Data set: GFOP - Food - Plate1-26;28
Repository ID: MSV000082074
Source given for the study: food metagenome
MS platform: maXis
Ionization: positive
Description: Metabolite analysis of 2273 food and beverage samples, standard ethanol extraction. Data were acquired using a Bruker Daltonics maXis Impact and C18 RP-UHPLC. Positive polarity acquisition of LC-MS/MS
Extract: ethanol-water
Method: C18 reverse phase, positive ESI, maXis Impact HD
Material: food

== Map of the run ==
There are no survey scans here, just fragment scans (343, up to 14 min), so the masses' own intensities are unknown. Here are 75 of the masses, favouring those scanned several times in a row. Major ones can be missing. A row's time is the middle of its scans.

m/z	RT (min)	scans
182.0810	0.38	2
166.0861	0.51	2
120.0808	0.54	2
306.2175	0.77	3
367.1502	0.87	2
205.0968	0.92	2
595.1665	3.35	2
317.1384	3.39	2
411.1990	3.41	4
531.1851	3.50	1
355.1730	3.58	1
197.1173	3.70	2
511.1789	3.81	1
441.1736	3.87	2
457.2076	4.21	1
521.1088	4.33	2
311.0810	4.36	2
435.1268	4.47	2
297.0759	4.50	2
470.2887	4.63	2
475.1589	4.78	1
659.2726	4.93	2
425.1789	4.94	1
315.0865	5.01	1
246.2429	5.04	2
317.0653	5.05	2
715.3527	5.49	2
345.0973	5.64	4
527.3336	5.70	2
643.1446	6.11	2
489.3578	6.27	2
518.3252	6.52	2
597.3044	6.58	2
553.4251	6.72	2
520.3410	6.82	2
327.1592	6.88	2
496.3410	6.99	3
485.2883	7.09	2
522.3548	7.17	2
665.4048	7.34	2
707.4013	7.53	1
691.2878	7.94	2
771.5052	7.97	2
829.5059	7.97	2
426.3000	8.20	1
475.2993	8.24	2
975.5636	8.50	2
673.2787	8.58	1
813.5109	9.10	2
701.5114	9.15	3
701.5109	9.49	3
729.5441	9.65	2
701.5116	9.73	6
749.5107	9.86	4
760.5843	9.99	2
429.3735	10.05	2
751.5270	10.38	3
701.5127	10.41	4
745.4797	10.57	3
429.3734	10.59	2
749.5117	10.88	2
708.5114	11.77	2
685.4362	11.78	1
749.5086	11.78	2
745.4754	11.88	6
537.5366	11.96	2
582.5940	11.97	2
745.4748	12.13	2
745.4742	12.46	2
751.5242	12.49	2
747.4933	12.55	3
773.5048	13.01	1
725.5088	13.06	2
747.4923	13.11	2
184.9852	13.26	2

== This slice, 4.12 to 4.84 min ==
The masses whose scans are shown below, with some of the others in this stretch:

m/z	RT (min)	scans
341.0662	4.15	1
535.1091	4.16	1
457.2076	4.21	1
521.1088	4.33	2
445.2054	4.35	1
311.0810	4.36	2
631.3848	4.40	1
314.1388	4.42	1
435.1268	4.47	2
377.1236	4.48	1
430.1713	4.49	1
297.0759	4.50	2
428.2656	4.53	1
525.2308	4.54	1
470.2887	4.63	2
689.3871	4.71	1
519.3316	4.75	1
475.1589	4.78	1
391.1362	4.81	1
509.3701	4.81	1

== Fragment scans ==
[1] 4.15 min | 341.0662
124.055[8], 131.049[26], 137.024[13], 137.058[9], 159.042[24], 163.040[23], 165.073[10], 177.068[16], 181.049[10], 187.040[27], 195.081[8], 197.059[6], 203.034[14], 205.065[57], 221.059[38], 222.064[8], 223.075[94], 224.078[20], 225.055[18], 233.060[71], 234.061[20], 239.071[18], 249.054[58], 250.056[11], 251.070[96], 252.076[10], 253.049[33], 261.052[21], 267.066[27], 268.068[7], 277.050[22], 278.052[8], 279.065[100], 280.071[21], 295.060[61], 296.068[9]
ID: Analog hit: 4-(3,4-dihydroxyphenyl)-6,7-dihydroxynaphthalene-2-carboxylic acid | O=C(O)c1cc(-c2ccc(O)c(O)c2)c2cc(O)c(O)cc2c1 | [M+H]+ | delta +27.9949 | +CO. Formula C18H12O7, [M+H]+. Treat the relationship as a lead only.
Peak assignments:
  131.049 = C9H7O+
  187.040 = C11H7O3+
  197.059 = C13H9O2+
  205.065 = C15H9O+
  221.059 = C15H9O2+
  223.075 = C15H11O2+
  225.055 = C14H9O3+
  233.060 = C16H9O2+
  239.071 = C15H11O3+
  249.054 = C16H9O3+ (C2H4O4 lost)
  251.070 = C16H11O3+ (C2H2O4 lost)
  267.066 = C16H11O4+ (C2H2O3 lost)
  277.050 = C17H9O4+ (CH2O2 + H2O lost)
  279.065 = C17H11O4+ (CH2O3 lost)
  295.060 = C17H11O5+ (CH2O2 lost)

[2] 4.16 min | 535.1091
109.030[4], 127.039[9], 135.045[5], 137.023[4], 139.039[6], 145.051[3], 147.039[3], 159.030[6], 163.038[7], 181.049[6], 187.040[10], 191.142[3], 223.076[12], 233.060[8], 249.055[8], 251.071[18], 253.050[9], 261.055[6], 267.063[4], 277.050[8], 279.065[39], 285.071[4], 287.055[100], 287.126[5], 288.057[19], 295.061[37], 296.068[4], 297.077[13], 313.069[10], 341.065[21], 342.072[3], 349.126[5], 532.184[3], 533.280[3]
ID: Ion C24H23O14+, likely [M+H]+ of C24H22O14; structure open. (p = 0.92).
Peak assignments:
  127.039 = C6H7O3+
  139.039 = C7H7O3+
  159.030 = C6H7O5+
  181.049 = C9H9O4+
  223.076 = C15H11O2+
  233.060 = C16H9O2+
  249.055 = C16H9O3+
  253.050 = C15H9O4+
  261.055 = C17H9O3+
  277.050 = C17H9O4+
  279.065 = C17H11O4+
  287.055 = C15H11O6+
  295.061 = C17H11O5+
  297.077 = C17H13O5+
  341.065 = C18H13O7+
Chance of each structure for C24H22O14 [M+H]+:
  UNII-Y21Y84KXUM, O=C(O)CC(=O)OCC1OC(Oc2c(-c3ccc(O)cc3)oc3cc(O)cc(O)c3c2=O)C(O)C(O)C1O: 0.10
  O=C(O)CC(=O)OC1C(O)C(CO)OC(Oc2c(-c3ccc(O)cc3)oc3cc(O)cc(O)c3c2=O)C1O: 0.08
  O=C(O)CC(=O)OC1C(CO)OC(Oc2c(-c3ccc(O)cc3)oc3cc(O)cc(O)c3c2=O)C(O)C1O: 0.05
  not listed: 0.77

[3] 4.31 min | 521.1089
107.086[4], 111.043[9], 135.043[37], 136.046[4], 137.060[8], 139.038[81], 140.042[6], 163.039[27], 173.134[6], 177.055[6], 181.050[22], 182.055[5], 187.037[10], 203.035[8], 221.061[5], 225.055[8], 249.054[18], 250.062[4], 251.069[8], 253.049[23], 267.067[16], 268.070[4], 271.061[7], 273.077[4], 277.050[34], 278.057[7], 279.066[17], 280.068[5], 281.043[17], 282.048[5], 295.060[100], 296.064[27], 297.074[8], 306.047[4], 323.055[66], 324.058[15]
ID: Ion C27H21O11+, likely [M+H]+ of C27H20O11; structure open. (p = 0.97).
Peak assignments:
  107.086 = C8H11+
  135.043 = C8H7O2+
  137.060 = C8H9O2+
  139.038 = C7H7O3+
  163.039 = C9H7O3+
  177.055 = C10H9O3+
  181.050 = C9H9O4+
  203.035 = C11H7O4+
  221.061 = C15H9O2+
  225.055 = C14H9O3+
  249.054 = C16H9O3+
  253.049 = C15H9O4+
  271.061 = C15H11O5+
  273.077 = C15H13O5+
  277.050 = C17H9O4+
  279.066 = C17H11O4+
  295.060 = C17H11O5+
  323.055 = C18H11O6+
Chance of each structure for C27H22O12 [M+H-H2O]+:
  Lithospermic acid, O=C(C=Cc1ccc(O)c2c1C(C(=O)O)C(c1ccc(O)c(O)c1)O2)OC(Cc1ccc(O)c(O)c1)C(=O)O: 0.09
  O=C(O)C=Cc1ccc(O)c2c1C(C(=O)OC(Cc1ccc(O)c(O)c1)C(=O)O)C(c1ccc(O)c(O)c1)O2: 0.08
  not listed: 0.83

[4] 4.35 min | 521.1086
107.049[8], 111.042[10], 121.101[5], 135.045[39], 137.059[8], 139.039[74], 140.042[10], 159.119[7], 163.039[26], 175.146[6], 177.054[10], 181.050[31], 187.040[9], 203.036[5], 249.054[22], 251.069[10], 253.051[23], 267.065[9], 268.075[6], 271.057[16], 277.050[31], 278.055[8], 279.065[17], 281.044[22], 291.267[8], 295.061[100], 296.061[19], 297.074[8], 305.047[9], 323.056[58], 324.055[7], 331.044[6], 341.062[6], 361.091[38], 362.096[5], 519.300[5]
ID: Ion C27H21O11+, likely [M+H]+ of C27H20O11; structure open. (p = 0.95).
Peak assignments:
  107.049 = C7H7O+
  135.045 = C8H7O2+
  139.039 = C7H7O3+
  163.039 = C9H7O3+
  181.050 = C9H9O4+
  249.054 = C16H9O3+
  251.069 = C16H11O3+
  267.065 = C16H11O4+
  277.050 = C17H9O4+
  279.065 = C17H11O4+
  281.044 = C16H9O5+
  323.056 = C18H11O6+
  331.044 = C16H11O8+
Chance of each structure for C27H22O12 [M+H-H2O]+:
  Lithospermic acid, O=C(C=Cc1ccc(O)c2c1C(C(=O)O)C(c1ccc(O)c(O)c1)O2)OC(Cc1ccc(O)c(O)c1)C(=O)O: 0.09
  O=C(O)C=Cc1ccc(O)c2c1C(C(=O)OC(Cc1ccc(O)c(O)c1)C(=O)O)C(c1ccc(O)c(O)c1)O2: 0.08
  not listed: 0.83

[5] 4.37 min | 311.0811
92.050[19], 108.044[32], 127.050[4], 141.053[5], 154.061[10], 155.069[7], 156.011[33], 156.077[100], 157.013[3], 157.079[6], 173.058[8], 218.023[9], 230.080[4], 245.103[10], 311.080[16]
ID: [M+H]+ of C12H14N4O4S, probably Sulfadimethoxine, COc1cc(NS(=O)(=O)c2ccc(N)cc2)nc(OC)n1. (p = 0.79). Likely class: Benzene and substituted derivatives.
Peak assignments:
  92.050 = C6H6N+ (*c1ccc(N)cc1)
  108.044 = C6H6NO+
  127.050 = C5H7N2O2+
  154.061 = C6H8N3O2+ (*Nc1cc(OC)nc(OC)n1)
  156.011 = C6H6NO2S+ (*S(=O)(=O)c1ccc(N)cc1)
  156.077 = C6H10N3O2+ (*Nc1cc(OC)nc(OC)n1)
  218.023 = C6H8N3O4S+ (*S(=O)(=O)Nc1cc(OC)nc(OC)n1)
  245.103 = C12H13N4O2+ (H2O2S lost)
  311.080 = C12H15N4O4S+ (precursor)
Chance of each structure for C12H14N4O4S [M+H]+:
  Sulfadimethoxine, COc1cc(NS(=O)(=O)c2ccc(N)cc2)nc(OC)n1: 0.79
  sulphamoprine, COc1cc(OC)nc(NS(=O)(=O)c2ccc(N)cc2)n1: 0.09
  Sulfadoxine, COc1ncnc(NS(=O)(=O)c2ccc(N)cc2)c1OC: 0.05
  not listed: 0.07

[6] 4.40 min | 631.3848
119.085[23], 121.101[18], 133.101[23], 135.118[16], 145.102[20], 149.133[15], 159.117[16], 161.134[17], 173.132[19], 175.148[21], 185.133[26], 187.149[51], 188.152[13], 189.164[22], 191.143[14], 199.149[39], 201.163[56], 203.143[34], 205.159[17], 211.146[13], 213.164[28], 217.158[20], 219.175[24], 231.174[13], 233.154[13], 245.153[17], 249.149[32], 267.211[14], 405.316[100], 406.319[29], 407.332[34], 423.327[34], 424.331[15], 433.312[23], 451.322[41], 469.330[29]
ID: The ion is C36H55O9+. (p = 0.97).
Peak assignments:
  119.085 = C9H11+
  121.101 = C9H13+
  133.101 = C10H13+
  135.118 = C10H15+
  145.102 = C11H13+
  149.133 = C11H17+
  159.117 = C12H15+
  173.132 = C13H17+
  175.148 = C13H19+
  185.133 = C14H17+
  187.149 = C14H19+
  189.164 = C14H21+
  191.143 = C13H19O+
  199.149 = C15H19+
  201.163 = C15H21+
  203.143 = C14H19O+
  205.159 = C14H21O+
  213.164 = C16H21+
  217.158 = C15H21O+
  219.175 = C15H23O+
  231.174 = C16H23O+
  233.154 = C15H21O2+
  245.153 = C16H21O2+
  249.149 = C15H21O3+
  267.211 = C20H27+
  405.316 = C29H41O+
  407.332 = C29H43O+
  423.327 = C29H43O2+
  433.312 = C30H41O2+
  451.322 = C30H43O3+
  469.330 = C30H45O4+

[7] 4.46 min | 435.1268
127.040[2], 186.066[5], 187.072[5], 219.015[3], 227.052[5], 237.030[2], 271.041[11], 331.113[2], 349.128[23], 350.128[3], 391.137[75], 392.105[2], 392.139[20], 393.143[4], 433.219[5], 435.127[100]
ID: Ion C19H24NaO10+, likely [M+Na]+ of C19H24O10; structure open. This scan alone may not settle the call. (p = 0.92).
Peak assignments:
  227.052 = C8H12NaO6+
  349.128 = C18H21O7+ (CH3NaO3 lost)
  391.137 = C18H24NaO8+ (CO2 lost)
  435.127 = C19H24NaO10+ (precursor)
Chance of each structure for C19H24O10 [M+Na]+:
  C=CCc1ccc(OC2OC(COC(=O)CC(=O)O)C(O)C(O)C2O)c(OC)c1: 0.31
  not listed: 0.69

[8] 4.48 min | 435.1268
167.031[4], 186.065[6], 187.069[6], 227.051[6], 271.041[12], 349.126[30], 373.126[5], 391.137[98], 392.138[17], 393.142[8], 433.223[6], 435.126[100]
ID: Ion C19H24NaO10+, likely [M+Na]+ of C19H24O10; structure open. This scan alone may not settle the call. (p = 0.91).
Peak assignments:
  167.031 = C6H8NaO4+
  349.126 = C16H22NaO7+ (C3H2O3 lost)
  373.126 = C18H22NaO7+ (CH2O3 lost)
  391.137 = C18H24NaO8+ (CO2 lost)
  435.126 = C19H24NaO10+ (precursor)
Chance of each structure for C19H24O10 [M+Na]+:
  C=CCc1ccc(OC2OC(COC(=O)CC(=O)O)C(O)C(O)C2O)c(OC)c1: 0.31
  not listed: 0.69

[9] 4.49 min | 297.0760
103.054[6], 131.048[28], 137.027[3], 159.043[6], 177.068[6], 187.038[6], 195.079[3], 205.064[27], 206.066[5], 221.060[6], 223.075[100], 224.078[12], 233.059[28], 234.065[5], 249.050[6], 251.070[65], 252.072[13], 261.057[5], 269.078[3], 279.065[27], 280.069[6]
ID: The ion is C17H13O5+. (p = 1.00).
Peak assignments:
  103.054 = C8H7+
  205.064 = C15H9O+ (C2H4O4 lost)
  221.060 = C15H9O2+ (C2H4O3 lost)
  223.075 = C15H11O2+ (C2H2O3 lost)
  233.059 = C16H9O2+ (CH2O2 + H2O lost)
  251.070 = C16H11O3+ (CH2O2 lost)
  279.065 = C17H11O4+ (H2O lost)

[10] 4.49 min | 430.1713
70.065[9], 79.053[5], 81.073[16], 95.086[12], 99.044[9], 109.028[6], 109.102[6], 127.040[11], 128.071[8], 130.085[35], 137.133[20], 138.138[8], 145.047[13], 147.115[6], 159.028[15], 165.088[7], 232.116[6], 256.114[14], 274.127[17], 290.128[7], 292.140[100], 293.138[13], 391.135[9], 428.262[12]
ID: Elutes with scan 7, and together they fit one molecule, C19H24O10, as [M+Na]+ there and [M+NH4]+ here. So this ion is probably C19H28NO10+.
Peak assignments:
  95.086 = C7H11+
  99.044 = C5H7O2+
  109.028 = C6H5O2+
  109.102 = C8H13+
  127.040 = C6H7O3+
  137.133 = C10H17+
  292.140 = C12H22NO7+
  293.138 = C16H21O5+

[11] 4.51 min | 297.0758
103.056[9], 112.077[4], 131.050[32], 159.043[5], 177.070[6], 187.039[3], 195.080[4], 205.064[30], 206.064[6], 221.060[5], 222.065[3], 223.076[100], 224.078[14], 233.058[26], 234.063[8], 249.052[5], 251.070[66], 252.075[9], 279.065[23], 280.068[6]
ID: The ion is C17H13O5+. (p = 1.00).
Peak assignments:
  131.050 = C9H7O+
  159.043 = C10H7O2+
  177.070 = C14H9+
  195.080 = C14H11O+
  221.060 = C15H9O2+ (C2H4O3 lost)
  223.076 = C15H11O2+ (C2H2O3 lost)
  251.070 = C16H11O3+ (CH2O2 lost)
  279.065 = C17H11O4+ (H2O lost)

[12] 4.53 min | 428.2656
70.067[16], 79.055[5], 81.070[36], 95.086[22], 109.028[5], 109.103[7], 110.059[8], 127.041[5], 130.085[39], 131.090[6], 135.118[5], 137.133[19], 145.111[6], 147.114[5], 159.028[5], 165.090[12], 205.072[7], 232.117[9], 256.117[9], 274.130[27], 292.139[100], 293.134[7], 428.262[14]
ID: Best ion formula, uncertain: C22H38NO7+. (p = 0.58).
Peak assignments:
  79.055 = C6H7+
  81.070 = C6H9+
  95.086 = C7H11+
  109.028 = C6H5O2+
  137.133 = C10H17+
  159.028 = C6H7O5+
  165.090 = C10H13O2+
  232.117 = C10H18NO5+
  274.130 = C12H20NO6+
  292.139 = C12H22NO7+
  428.262 = C22H38NO7+ (precursor)

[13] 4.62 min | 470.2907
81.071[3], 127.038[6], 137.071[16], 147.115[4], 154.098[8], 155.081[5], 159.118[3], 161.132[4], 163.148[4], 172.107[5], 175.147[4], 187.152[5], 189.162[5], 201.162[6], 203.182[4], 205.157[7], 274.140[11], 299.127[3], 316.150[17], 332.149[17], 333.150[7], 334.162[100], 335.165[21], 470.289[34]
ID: Best ion formula, uncertain: C28H40NO5+.

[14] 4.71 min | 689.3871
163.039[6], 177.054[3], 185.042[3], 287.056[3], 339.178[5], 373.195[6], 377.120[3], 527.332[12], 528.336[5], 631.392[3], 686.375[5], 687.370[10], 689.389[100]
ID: Best ion formula, uncertain: C36H58NaO11+. (p = 0.79).
Peak assignments:
  163.039 = C9H7O3+
  177.054 = C10H9O3+
  185.042 = C6H10NaO5+
  339.178 = C16H28NaO6+
  373.195 = C29H25+
  377.120 = C17H22NaO8+
  527.332 = C30H48NaO6+
  689.389 = C36H58NaO11+ (precursor)

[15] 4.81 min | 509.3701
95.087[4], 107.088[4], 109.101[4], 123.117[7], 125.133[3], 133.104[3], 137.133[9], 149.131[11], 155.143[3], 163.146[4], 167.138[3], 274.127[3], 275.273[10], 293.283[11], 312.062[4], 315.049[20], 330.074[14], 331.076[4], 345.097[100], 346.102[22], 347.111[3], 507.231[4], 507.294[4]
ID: By mass alone: 137.133 C10H17+, 123.117 C9H15+.

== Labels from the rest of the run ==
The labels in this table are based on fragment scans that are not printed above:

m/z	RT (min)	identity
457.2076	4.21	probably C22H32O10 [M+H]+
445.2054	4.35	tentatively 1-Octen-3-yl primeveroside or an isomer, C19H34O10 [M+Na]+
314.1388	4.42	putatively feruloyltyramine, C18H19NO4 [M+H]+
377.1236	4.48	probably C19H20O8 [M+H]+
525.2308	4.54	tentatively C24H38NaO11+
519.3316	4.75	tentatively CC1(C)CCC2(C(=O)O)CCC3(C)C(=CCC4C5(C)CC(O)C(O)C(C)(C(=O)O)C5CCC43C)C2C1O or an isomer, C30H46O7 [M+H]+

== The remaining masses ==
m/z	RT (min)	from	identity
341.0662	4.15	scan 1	probably C18H12O7 [M+H]+
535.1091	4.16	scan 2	probably C24H22O14 [M+H]+
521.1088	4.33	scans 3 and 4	probably C27H20O11 [M+H]+
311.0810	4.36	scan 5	likely Sulfadimethoxine, C12H14N4O4S [M+H]+, often an added standard
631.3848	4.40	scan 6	C36H55O9+
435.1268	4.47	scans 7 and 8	probably C19H24O10 [M+Na]+
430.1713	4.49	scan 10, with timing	probably [M+NH4]+ of the molecule that gives 435.1268 (C19H24O10)
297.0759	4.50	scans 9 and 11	C17H13O5+
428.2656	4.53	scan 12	tentatively C22H38NO7+
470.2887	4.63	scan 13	tentatively C28H40NO5+
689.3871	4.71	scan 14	tentatively C36H58NaO11+
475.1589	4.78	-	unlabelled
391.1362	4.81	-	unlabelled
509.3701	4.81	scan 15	unlabelled

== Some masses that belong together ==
- At 4.47 min, 2 masses probably come from one molecule, C19H24O10: 435.1268 [M+Na]+ and 430.1713 [M+NH4]+.